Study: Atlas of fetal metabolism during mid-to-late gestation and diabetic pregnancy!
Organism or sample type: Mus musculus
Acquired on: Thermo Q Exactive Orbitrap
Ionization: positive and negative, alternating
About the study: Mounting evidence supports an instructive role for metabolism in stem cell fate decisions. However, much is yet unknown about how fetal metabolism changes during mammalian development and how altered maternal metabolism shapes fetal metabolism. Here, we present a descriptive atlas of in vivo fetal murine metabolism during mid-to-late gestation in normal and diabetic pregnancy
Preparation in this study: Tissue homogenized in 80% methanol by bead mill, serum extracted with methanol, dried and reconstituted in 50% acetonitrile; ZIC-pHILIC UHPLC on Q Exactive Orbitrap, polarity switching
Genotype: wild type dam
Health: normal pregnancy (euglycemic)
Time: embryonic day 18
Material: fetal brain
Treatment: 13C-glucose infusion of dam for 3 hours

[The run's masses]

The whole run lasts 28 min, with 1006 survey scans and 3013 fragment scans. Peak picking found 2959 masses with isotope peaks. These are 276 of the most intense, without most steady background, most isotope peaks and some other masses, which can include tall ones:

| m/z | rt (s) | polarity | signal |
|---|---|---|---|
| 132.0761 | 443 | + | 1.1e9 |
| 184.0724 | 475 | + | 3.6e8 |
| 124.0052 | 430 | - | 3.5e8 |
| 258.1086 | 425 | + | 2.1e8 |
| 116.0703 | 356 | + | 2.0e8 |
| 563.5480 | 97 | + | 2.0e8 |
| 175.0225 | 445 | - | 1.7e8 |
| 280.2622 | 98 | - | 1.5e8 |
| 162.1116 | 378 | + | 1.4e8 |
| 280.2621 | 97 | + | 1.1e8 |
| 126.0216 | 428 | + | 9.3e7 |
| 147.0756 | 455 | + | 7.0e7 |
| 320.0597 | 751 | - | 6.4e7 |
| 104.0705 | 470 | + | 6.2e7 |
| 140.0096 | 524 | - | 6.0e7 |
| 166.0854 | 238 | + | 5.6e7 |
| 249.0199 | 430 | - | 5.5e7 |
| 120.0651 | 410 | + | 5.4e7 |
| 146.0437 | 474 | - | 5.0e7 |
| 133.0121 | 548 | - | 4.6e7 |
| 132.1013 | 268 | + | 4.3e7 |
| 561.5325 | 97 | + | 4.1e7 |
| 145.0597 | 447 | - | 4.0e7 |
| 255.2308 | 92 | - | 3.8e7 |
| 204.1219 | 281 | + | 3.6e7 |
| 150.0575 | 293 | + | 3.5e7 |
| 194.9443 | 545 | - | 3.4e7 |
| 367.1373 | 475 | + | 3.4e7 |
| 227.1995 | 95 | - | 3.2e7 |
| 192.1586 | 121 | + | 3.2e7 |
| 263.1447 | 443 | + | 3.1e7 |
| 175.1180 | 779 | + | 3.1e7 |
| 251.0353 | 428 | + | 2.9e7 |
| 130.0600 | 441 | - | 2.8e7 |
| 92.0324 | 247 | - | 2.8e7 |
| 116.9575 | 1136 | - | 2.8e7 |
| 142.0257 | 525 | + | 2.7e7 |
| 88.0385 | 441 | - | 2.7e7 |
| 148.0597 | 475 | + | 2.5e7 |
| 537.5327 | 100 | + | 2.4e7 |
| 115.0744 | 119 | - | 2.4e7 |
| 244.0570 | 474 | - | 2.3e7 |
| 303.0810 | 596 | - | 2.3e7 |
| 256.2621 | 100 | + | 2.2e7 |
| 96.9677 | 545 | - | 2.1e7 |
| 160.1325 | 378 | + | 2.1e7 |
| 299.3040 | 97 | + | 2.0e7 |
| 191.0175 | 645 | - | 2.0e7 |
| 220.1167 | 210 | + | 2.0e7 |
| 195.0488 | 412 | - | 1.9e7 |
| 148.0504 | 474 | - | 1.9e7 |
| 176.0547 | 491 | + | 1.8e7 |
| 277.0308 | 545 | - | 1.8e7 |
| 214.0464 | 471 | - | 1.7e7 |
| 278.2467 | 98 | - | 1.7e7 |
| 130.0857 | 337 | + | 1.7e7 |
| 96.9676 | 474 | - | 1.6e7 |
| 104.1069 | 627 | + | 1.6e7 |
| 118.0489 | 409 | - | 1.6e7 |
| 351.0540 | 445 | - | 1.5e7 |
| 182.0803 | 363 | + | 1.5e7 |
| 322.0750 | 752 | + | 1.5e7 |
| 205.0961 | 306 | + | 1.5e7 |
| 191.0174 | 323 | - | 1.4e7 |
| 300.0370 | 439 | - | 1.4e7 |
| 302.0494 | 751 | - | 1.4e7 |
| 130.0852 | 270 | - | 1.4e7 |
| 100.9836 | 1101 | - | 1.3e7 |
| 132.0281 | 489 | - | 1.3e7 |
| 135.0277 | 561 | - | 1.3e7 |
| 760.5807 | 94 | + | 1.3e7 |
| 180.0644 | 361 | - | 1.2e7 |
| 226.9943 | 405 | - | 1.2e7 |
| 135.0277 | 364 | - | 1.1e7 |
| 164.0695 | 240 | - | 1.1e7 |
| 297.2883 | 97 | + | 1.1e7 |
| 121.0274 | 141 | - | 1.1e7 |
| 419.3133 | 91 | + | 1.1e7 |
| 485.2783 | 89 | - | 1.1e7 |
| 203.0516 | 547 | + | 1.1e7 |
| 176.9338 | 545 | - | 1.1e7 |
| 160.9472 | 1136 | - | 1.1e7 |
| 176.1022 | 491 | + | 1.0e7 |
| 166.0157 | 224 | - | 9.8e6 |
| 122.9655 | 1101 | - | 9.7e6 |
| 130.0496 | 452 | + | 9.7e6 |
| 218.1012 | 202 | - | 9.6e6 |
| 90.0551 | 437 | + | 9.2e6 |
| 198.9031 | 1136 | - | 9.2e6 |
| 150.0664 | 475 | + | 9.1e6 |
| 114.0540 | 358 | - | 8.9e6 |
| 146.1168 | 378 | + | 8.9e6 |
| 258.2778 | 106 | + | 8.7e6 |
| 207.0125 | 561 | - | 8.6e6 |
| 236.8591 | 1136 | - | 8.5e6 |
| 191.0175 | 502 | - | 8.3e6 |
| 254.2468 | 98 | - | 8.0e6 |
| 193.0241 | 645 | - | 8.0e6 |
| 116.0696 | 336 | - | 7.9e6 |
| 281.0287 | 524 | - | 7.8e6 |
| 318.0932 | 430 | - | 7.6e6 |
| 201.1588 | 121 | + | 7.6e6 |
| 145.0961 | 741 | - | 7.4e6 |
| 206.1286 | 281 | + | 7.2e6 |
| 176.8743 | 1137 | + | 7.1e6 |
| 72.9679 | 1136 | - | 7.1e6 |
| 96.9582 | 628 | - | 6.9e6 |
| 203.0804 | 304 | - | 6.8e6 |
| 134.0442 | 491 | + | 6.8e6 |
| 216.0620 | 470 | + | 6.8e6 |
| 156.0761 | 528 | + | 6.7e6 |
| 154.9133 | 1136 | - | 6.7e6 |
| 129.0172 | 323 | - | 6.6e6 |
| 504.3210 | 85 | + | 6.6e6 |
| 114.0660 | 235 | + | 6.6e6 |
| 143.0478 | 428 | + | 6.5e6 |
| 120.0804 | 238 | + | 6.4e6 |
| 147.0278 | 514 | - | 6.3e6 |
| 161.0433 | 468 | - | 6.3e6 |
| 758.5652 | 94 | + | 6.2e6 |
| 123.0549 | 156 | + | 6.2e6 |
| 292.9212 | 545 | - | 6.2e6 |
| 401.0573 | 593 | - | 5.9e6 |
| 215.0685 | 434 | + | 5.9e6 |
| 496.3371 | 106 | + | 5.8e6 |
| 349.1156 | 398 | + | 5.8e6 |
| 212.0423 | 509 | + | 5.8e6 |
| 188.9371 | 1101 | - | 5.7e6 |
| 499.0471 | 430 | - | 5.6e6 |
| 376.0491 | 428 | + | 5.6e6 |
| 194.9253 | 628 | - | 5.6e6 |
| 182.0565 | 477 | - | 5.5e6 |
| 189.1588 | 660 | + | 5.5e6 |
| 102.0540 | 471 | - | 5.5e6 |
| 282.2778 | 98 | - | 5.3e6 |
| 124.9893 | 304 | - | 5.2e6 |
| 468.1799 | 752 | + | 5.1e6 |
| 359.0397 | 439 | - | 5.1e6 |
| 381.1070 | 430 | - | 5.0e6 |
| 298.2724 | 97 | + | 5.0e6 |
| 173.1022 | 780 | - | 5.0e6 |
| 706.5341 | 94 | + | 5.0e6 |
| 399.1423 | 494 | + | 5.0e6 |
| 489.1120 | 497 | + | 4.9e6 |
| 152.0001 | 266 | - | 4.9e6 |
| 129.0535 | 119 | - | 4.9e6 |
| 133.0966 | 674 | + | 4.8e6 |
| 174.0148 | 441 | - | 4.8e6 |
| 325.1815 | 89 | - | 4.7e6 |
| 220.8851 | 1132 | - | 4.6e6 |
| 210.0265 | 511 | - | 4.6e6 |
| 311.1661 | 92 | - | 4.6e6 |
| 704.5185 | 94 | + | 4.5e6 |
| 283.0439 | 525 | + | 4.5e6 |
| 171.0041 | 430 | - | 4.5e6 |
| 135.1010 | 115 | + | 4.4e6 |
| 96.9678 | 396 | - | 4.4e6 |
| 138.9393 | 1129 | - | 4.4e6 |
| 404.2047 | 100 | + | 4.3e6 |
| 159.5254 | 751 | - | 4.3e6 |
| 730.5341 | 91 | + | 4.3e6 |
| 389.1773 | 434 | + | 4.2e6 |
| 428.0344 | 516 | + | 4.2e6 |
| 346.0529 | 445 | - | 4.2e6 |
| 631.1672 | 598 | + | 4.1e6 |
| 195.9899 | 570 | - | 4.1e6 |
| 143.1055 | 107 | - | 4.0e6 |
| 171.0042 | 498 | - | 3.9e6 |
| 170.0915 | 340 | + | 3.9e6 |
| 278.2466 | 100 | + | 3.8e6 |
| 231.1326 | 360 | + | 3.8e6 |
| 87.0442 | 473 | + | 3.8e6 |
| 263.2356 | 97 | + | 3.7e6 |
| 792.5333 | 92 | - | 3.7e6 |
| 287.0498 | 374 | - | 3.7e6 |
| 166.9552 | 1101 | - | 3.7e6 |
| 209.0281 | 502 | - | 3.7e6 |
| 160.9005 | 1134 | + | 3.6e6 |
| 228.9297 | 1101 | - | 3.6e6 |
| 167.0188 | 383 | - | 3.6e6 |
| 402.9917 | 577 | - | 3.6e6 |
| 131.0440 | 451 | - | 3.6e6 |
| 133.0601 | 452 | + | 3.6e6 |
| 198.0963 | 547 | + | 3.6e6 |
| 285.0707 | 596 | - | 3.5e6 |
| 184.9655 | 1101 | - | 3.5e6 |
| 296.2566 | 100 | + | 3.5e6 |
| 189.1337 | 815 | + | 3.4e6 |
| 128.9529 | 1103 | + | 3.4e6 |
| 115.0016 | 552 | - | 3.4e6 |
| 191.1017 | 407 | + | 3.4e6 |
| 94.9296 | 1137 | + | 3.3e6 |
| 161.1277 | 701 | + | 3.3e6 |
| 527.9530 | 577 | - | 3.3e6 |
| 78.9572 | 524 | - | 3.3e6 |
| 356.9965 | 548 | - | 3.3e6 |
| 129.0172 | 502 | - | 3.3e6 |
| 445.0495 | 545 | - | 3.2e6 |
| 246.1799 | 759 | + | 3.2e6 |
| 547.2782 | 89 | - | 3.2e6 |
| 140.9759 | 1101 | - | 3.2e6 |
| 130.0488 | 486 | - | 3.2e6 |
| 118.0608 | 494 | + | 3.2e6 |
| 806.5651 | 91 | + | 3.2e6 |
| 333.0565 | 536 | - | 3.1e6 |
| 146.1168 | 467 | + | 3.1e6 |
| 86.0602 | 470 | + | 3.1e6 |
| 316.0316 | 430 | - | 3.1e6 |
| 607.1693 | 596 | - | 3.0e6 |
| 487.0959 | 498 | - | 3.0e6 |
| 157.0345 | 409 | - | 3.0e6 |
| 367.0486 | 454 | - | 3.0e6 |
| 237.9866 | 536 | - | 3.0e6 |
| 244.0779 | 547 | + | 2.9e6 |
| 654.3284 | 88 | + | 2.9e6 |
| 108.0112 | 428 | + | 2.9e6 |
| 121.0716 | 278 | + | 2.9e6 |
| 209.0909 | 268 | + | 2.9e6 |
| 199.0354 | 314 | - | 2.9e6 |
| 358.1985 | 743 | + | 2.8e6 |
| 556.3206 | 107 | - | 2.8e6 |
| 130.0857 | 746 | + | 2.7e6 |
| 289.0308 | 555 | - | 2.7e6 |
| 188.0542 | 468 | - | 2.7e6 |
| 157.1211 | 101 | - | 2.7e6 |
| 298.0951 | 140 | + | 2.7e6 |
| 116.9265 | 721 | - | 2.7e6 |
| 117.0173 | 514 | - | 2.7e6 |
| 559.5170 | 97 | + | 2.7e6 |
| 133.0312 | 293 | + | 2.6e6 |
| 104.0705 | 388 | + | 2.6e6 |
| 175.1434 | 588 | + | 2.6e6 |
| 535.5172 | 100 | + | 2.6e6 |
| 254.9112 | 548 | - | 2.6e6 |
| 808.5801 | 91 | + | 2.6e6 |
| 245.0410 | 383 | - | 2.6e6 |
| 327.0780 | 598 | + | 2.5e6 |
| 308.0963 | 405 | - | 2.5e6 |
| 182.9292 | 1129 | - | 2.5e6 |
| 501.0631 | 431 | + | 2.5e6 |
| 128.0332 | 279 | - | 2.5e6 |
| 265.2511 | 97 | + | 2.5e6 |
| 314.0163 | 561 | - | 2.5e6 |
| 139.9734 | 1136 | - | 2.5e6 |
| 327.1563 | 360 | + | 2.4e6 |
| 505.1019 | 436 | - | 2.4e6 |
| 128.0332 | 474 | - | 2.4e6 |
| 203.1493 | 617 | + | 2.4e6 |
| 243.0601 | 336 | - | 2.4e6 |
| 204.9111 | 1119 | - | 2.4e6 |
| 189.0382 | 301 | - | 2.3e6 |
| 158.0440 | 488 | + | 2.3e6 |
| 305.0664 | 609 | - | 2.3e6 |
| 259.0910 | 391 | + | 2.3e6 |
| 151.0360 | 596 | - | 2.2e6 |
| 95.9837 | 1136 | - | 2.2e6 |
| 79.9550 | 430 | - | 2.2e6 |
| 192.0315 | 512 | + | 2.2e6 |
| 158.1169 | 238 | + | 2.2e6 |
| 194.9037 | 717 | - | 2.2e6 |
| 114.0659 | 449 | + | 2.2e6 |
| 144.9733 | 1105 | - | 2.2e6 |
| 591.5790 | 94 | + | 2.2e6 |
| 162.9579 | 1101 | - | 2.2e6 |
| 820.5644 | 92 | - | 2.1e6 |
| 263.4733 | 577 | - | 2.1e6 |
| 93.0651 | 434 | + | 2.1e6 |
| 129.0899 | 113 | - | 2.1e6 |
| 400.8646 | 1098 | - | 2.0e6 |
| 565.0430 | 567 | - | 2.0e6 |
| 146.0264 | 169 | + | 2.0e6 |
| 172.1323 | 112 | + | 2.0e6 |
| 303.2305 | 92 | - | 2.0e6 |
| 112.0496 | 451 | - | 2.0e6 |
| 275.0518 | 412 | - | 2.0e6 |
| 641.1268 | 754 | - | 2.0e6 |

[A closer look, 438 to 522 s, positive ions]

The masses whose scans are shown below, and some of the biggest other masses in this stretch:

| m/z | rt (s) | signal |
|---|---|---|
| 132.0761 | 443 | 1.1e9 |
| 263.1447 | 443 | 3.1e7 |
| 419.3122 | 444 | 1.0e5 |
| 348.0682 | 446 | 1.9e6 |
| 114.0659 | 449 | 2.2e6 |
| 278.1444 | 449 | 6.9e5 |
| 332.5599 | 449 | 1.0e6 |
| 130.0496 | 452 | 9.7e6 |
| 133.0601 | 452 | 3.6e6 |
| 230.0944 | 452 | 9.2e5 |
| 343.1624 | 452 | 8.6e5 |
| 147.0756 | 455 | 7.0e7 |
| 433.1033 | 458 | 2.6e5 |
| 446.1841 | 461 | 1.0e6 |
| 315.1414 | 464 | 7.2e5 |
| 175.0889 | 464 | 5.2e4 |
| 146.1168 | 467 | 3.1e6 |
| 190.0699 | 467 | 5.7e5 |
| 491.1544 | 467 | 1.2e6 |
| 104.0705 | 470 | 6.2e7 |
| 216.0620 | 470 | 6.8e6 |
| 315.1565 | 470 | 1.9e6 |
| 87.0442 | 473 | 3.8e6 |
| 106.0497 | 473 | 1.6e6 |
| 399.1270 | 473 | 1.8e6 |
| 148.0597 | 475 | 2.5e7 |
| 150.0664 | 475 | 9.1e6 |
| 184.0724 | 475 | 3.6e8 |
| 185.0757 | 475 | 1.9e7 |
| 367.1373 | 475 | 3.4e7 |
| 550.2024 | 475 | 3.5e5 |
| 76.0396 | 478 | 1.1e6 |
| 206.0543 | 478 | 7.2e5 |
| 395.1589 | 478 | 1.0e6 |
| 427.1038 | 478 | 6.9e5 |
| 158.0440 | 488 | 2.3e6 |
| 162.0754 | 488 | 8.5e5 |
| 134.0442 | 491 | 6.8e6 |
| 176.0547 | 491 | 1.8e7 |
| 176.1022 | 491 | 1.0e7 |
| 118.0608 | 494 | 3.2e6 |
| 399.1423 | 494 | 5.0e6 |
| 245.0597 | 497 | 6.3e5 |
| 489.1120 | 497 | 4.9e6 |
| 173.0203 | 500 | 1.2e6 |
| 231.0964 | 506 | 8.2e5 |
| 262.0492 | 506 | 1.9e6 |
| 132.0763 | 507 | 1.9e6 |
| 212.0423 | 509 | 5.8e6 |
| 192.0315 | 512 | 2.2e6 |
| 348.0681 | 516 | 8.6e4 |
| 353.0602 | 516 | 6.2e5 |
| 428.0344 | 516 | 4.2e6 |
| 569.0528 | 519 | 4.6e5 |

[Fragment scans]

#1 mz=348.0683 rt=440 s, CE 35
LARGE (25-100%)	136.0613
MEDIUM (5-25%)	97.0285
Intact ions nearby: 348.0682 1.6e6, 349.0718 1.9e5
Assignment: Likely adenosine 5'-monophosphate, Nc1ncnc2c1ncn2C1OC(COP(=O)(O)O)C(O)C1O (C10H14N5O7P, [M+H]+). Likely class: Purine nucleotides.
Peak formulas, by exact mass:
- 136.0613 C5H6N5+ protonated adenine
- 97.0285 C5H5O2+
Ranked candidates for C10H14N5O7P [M+H]+:
- 78% adenosine 5'-monophosphate, Nc1ncnc2c1ncn2C1OC(COP(=O)(O)O)C(O)C1O
- 4% 2'-Adenylic acid, Nc1ncnc2c1ncn2C1OC(CO)C(O)C1OP(=O)(O)O
- 18% not listed

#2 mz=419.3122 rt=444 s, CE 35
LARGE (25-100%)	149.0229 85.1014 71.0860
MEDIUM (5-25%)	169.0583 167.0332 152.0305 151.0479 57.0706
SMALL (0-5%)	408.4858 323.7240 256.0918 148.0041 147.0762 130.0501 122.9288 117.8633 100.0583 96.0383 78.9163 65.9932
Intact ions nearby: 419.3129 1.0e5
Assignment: Ion formula probably C26H43O4+. This spectrum alone may not be enough to confirm it.
Peak formulas, by exact mass:
- 167.0332 C8H7O4+
- 149.0229 C8H5O3+
- 85.1014 C6H13+
- 71.0860 C5H11+
- 57.0706 C4H9+
Ranked candidates for C26H42O4 [M+H]+:
- 16% Diisononyl phthalate, CC(C)CCCCCCOC(=O)c1ccccc1C(=O)OCCCCCCC(C)C
- 12% Maxacalcitol, C=C1C(=CC=C2CCCC3(C)C2CCC3C(C)OCCC(C)(C)O)CC(O)CC1O
- 5% Bis(3,5,5-trimethylhexyl) phthalate, CC(CCOC(=O)c1ccccc1C(=O)OCCC(C)CC(C)(C)C)CC(C)(C)C
- 4% Dinonyl phthalate, CCCCCCCCCOC(=O)c1ccccc1C(=O)OCCCCCCCCC
- 63% not listed

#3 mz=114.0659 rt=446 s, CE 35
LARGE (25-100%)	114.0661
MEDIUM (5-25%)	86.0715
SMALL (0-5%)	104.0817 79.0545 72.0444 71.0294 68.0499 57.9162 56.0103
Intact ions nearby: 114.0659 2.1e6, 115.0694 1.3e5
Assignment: Tentatively Creatinine, CN1CC(=O)NC1=N or a related isomer (C4H7N3O, [M+H]+). Likely class: Carboxylic acids and derivatives.
Peak formulas, by exact mass:
- 114.0661 precursor
- 86.0715 C3H8N3+ (loss of CO)
- 72.0444 C3H6NO+ (loss of CH2N2)
Ranked candidates:
- 26% Creatinine, CN1CC(=O)NC1=N as [M+H]+
- 7% Creatine, CN(CC(=O)O)C(=N)N as [M+H-H2O]+
- 67% not listed

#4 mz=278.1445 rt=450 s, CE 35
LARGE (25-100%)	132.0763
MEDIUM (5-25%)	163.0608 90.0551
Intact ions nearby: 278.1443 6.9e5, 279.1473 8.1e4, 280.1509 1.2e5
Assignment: No formula scored well. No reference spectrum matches.

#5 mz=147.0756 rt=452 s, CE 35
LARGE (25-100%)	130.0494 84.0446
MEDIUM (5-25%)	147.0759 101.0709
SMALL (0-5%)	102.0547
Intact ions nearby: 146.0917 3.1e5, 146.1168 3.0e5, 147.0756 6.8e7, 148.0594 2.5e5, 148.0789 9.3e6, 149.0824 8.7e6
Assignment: Likely Glutamine, NC(=O)CCC(N)C(=O)O (C5H10N2O3, [M+H]+). Likely class: Carboxylic acids and derivatives.
Peak formulas, by exact mass:
- 147.0759 precursor
- 130.0494 C5H8NO3+ (loss of NH3)
- 101.0709 C4H9N2O+ (loss of CH2O2)
- 84.0446 C4H6NO+ (loss of CH5NO2)
Ranked candidates for C5H10N2O3 [M+H]+:
- 87% Glutamine, NC(=O)CCC(N)C(=O)O
- 13% not listed

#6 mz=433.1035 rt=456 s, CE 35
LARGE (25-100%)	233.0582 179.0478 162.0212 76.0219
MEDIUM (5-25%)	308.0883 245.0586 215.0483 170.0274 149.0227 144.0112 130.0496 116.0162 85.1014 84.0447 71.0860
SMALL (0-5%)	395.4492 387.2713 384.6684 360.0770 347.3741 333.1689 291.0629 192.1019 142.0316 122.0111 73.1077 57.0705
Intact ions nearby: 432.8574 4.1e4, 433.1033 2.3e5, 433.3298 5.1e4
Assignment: By mass alone: 130.0496 C5H8NO3+, 85.1014 C6H13+, 84.0447 C4H6NO+, 71.0860 C5H11+. Formula candidates: C20H21N2O7S+, score 0.17. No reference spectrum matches.

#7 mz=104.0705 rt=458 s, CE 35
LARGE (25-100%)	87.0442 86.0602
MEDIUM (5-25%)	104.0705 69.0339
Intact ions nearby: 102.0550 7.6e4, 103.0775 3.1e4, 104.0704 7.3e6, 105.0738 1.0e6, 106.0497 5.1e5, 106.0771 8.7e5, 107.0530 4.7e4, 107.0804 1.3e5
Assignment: Likely gamma-Aminobutyric acid, NCCCC(=O)O (C4H9NO2, [M+H]+).
Peak formulas, by exact mass:
- 104.0705 precursor
- 87.0442 C4H7O2+ (loss of NH3)
- 86.0602 C4H8NO+ (loss of H2O)
- 69.0339 C4H5O+ (loss of H2O + NH3)
Ranked candidates for C4H9NO2 [M+H]+:
- 75% gamma-Aminobutyric acid, NCCCC(=O)O
- 25% not listed

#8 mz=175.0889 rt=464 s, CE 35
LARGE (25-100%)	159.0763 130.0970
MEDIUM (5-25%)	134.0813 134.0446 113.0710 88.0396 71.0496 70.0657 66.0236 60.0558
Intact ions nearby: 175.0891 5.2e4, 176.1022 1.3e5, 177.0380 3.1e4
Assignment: By mass alone: 113.0710 C5H9N2O+, 71.0496 C4H7O+, 70.0657 C4H8N+. Often a marker: 70.0657 (proline immonium); isomers are possible. No formula scored well. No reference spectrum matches.

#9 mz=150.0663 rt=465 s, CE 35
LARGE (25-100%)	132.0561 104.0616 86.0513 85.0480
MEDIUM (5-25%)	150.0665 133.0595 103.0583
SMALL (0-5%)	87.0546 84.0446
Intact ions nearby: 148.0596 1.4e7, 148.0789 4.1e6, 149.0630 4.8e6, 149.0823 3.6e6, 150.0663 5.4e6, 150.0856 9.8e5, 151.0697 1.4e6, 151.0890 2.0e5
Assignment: The ion is C5H10NO4+. What was isolated is the M+2 isotope of that ion.

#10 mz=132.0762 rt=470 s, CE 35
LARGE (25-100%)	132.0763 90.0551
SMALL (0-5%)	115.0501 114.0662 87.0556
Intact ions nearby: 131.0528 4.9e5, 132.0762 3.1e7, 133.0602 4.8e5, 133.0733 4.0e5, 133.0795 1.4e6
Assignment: Likely Creatine, CN(CC(=O)O)C(=N)N (C4H9N3O2, [M+H]+). Likely class: Carboxylic acids and derivatives.
Peak formulas, by exact mass:
- 132.0763 precursor
- 114.0662 C4H8N3O+ (loss of H2O)
- 90.0551 C3H8NO2+ (loss of CH2N2)
Ranked candidates for C4H9N3O2 [M+H]+:
- 85% Creatine, CN(CC(=O)O)C(=N)N
- 15% not listed

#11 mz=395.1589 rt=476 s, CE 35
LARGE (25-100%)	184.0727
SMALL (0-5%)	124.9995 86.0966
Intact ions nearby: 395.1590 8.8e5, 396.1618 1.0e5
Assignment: Formula candidates: C14H29N4O5P2+, score 0.30. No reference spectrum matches.

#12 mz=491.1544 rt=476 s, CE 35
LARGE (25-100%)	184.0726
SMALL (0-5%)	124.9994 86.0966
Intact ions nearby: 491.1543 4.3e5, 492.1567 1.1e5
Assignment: Formula candidates: C23H28N2O8P+, score 0.11. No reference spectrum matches.

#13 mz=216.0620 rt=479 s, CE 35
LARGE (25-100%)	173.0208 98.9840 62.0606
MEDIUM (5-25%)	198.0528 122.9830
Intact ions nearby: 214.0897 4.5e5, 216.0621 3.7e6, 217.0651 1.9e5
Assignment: Likely glycerol-3-phosphoethanolamine, NCCOP(=O)(O)OCC(O)CO (C5H14NO6P, [M+H]+). Likely class: Glycerophospholipids.
Peak formulas, by exact mass:
- 198.0528 C5H13NO5P+ (loss of H2O)
- 173.0208 C3H10O6P+ (loss of C2H5N)
- 122.9830 C2H4O4P+
- 98.9840 H4O4P+
- 62.0606 C2H8NO+
Ranked candidates for C5H14NO6P [M+H]+:
- 87% glycerol-3-phosphoethanolamine, NCCOP(=O)(O)OCC(O)CO
- 13% not listed

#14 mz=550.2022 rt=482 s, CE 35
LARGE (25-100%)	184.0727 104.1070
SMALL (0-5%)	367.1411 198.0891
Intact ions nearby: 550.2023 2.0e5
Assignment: By mass alone: 104.1070 C5H14NO+. Often a marker: 104.1070 (choline); isomers are possible. Formula candidates: C28H33NNaO9+, score 0.62. If right, neutral C28H33NO9, [M+Na]+. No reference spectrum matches.

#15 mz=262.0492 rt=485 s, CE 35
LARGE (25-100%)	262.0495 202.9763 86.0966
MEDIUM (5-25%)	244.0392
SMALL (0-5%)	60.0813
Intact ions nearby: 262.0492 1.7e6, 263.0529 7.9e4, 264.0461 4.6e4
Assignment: Neutral losses: H2O to 244.0392, C3H9N to 202.9763. By mass alone: 86.0966 C5H12N+. Formula candidates: C6H17NO6PS+, score 0.42. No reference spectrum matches.

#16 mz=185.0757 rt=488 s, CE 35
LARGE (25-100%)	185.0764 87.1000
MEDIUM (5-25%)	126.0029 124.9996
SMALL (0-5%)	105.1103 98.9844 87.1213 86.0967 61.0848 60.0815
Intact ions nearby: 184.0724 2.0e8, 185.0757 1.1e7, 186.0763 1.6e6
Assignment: The ion is C5H15NO4P+. What was isolated is the M+1 isotope of that ion.

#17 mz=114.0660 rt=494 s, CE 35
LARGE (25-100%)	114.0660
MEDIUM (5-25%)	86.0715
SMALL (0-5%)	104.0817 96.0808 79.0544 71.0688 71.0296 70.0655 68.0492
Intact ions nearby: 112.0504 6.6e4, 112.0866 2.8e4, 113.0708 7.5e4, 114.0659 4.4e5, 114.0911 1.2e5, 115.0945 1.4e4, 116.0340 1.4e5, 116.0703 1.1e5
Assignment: The ion is C4H8N3O+. This scan alone may not settle the call.

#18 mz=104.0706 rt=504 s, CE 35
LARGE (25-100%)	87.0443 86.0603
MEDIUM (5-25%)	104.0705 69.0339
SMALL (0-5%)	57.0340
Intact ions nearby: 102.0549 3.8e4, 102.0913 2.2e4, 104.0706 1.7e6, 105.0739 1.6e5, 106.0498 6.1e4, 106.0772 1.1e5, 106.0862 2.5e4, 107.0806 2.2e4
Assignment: Likely gamma-Aminobutyric acid, NCCCC(=O)O (C4H9NO2, [M+H]+).
Peak formulas, by exact mass:
- 104.0705 precursor
- 87.0443 C4H7O2+ (loss of NH3)
- 86.0603 C4H8NO+ (loss of H2O)
- 69.0339 C4H5O+ (loss of H2O + NH3)
Ranked candidates for C4H9NO2 [M+H]+:
- 75% gamma-Aminobutyric acid, NCCCC(=O)O
- 25% not listed

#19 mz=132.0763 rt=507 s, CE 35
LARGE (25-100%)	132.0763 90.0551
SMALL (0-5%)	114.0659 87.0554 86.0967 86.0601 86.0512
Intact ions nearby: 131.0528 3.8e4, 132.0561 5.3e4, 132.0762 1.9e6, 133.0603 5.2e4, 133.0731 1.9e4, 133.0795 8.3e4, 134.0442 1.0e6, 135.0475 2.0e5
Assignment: [M+H]+ of C4H9N3O2; best candidate, uncertain: Creatine, CN(CC(=O)O)C(=N)N. Likely class: Carboxylic acids and derivatives.
Peak formulas, by exact mass:
- 132.0763 precursor
- 90.0551 C3H8NO2+ (loss of CH2N2)
Ranked candidates for C4H9N3O2 [M+H]+:
- 68% Creatine, CN(CC(=O)O)C(=N)N
- 32% not listed

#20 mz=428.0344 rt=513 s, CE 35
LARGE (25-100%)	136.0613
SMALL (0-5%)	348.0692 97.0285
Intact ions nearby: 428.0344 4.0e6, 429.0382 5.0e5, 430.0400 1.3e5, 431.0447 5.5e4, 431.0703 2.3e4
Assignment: [M+H]+ of C10H15N5O10P2; best candidate, uncertain: Adenosine 5'-diphosphate, Nc1ncnc2c1ncn2C1OC(COP(=O)(O)OP(=O)(O)O)C(O)C1O. Likely class: Purine nucleotides.
Peak formulas, by exact mass:
- 136.0613 C5H6N5+
Ranked candidates for C10H15N5O10P2 [M+H]+:
- 69% Adenosine 5'-diphosphate, Nc1ncnc2c1ncn2C1OC(COP(=O)(O)OP(=O)(O)O)C(O)C1O
- 5% Adenosine 3',5'-diphosphate, Nc1ncnc2c1ncn2C1OC(COP(=O)(O)O)C(OP(=O)(O)O)C1O
- 26% not listed

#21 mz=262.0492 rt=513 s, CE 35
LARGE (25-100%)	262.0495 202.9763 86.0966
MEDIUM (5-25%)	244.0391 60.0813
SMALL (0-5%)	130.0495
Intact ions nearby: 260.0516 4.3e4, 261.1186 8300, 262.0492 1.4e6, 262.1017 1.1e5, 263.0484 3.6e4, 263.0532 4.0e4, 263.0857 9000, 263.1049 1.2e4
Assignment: Neutral losses: H2O to 244.0391, C3H9N to 202.9763. By mass alone: 86.0966 C5H12N+, 60.0813 C3H10N+. Formula candidates: C6H17NO6PS+, score 0.43; C11H13NNaO3S+, score 0.11. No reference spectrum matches.

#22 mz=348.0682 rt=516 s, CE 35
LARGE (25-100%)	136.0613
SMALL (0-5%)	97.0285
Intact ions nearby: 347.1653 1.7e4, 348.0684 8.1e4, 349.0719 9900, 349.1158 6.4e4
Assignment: Ion C10H15N5O7P+, likely [M+H]+ of C10H14N5O7P; structure open.
Peak formulas, by exact mass:
- 136.0613 C5H6N5+
Ranked candidates for C10H14N5O7P [M+H]+:
- 44% adenosine 5'-monophosphate, Nc1ncnc2c1ncn2C1OC(COP(=O)(O)O)C(O)C1O
- 5% 2'-Adenylic acid, Nc1ncnc2c1ncn2C1OC(CO)C(O)C1OP(=O)(O)O
- 4% 3'-AMP, Nc1ncnc2c1ncn2C1OC(CO)C(OP(=O)(O)O)C1O
- 47% not listed

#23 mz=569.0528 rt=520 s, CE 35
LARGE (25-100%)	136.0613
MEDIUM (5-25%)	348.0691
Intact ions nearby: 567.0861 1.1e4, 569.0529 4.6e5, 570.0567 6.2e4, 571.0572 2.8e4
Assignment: Ion C12H24N6O14P3+, likely [M+NH4]+ of C12H20N5O14P3; structure open. Likely class: Purine nucleotides.
Peak formulas, by exact mass:
- 136.0613 C5H6N5+
Ranked candidates for C12H20N5O14P3 [M+NH4]+:
- 13% Nc1ncnc2c1ncn2C1OC(COP(=O)(O)OP(=O)(O)OP(=O)(O)OCCO)C(O)C1O (in silico)
- 87% not listed

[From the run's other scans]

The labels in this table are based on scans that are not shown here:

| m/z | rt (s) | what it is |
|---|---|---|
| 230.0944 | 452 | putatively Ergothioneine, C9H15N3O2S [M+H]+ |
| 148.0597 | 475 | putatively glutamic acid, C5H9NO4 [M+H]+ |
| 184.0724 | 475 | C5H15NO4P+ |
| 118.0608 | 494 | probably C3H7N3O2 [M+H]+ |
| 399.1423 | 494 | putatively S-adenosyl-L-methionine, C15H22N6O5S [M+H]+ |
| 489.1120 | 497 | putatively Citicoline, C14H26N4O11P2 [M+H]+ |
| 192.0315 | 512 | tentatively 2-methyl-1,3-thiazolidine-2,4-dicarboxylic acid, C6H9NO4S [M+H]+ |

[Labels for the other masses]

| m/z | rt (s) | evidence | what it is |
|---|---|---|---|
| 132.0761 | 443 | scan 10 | likely Creatine, C4H9N3O2 [M+H]+ |
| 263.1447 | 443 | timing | probably [2M+H]+ of the molecule that gives 132.0761 (likely Creatine) |
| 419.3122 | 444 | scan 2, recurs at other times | tentatively C26H43O4+ (perhaps background, or a peak's tail) |
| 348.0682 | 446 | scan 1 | likely adenosine 5'-monophosphate, C10H14N5O7P [M+H]+ |
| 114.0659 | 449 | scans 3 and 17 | tentatively Creatinine or an isomer, C4H7N3O [M+H]+ |
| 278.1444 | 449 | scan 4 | no label |
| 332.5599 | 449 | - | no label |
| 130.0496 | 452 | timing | probably [M+H-NH3]+ of the molecule that gives 147.0756 (likely Glutamine) |
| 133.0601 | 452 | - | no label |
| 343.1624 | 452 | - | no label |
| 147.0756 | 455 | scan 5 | likely Glutamine, C5H10N2O3 [M+H]+ |
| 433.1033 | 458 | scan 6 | no label |
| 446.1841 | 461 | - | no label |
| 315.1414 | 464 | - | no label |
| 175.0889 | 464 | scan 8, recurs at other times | no label (perhaps background, or a peak's tail) |
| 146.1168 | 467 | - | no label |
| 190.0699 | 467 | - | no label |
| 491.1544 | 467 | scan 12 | no label |
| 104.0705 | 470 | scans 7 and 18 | likely gamma-Aminobutyric acid, C4H9NO2 [M+H]+ |
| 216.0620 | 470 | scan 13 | likely glycerol-3-phosphoethanolamine, C5H14NO6P [M+H]+ |
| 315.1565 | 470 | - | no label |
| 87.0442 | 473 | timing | probably [M+H-NH3]+ of the molecule that gives 104.0705 (likely gamma-Aminobutyric acid) |
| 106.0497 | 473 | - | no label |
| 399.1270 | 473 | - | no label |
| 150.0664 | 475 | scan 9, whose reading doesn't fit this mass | no label |
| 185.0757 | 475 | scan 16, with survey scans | probably an isotope peak of 184.0724 |
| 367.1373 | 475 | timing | probably [2M+H]+ of the molecule that gives 184.0724 (C5H14NO4P) |
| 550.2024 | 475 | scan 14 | no label |
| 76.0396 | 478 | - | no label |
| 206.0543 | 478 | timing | probably [M+Na]+ of the molecule that gives 184.0724 (C5H14NO4P) |
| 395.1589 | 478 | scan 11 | no label |
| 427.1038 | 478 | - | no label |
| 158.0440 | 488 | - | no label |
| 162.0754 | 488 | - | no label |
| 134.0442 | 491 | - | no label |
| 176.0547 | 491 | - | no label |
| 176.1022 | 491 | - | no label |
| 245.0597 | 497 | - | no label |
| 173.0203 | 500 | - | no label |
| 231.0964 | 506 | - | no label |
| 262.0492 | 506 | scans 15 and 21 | no label |
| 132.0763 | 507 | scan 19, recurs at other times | tentatively Creatine, C4H9N3O2 [M+H]+ (perhaps background, or a peak's tail) |
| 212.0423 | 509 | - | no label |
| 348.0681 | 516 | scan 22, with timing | C10H15N5O7P+, probably an in-source fragment of the molecule that gives 569.0528 (C12H20N5O14P3) |
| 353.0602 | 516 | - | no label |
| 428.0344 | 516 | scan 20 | tentatively Adenosine 5'-diphosphate, C10H15N5O10P2 [M+H]+ |
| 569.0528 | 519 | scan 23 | probably C12H20N5O14P3 [M+NH4]+ |

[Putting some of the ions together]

- At 443 s, 2 masses probably come from one molecule, likely Creatine (C4H9N3O2): 132.0761 [M+H]+ and 263.1447 [2M+H]+.
- At 455 s, 2 masses probably come from one molecule, likely Glutamine (C5H10N2O3): 147.0756 [M+H]+ and 130.0496 [M+H-NH3]+.
- At 470 s, 2 masses probably come from one molecule, likely gamma-Aminobutyric acid (C4H9NO2): 104.0705 [M+H]+ and 87.0442 [M+H-NH3]+.
- At 475 s, 3 masses probably come from one molecule, C5H14NO4P: 184.0724 [M+H]+, 206.0543 [M+Na]+ and 367.1373 [2M+H]+.
- At 519 s, 2 masses probably come from one molecule, C12H20N5O14P3: 569.0528 [M+NH4]+ and 348.0681 fragment.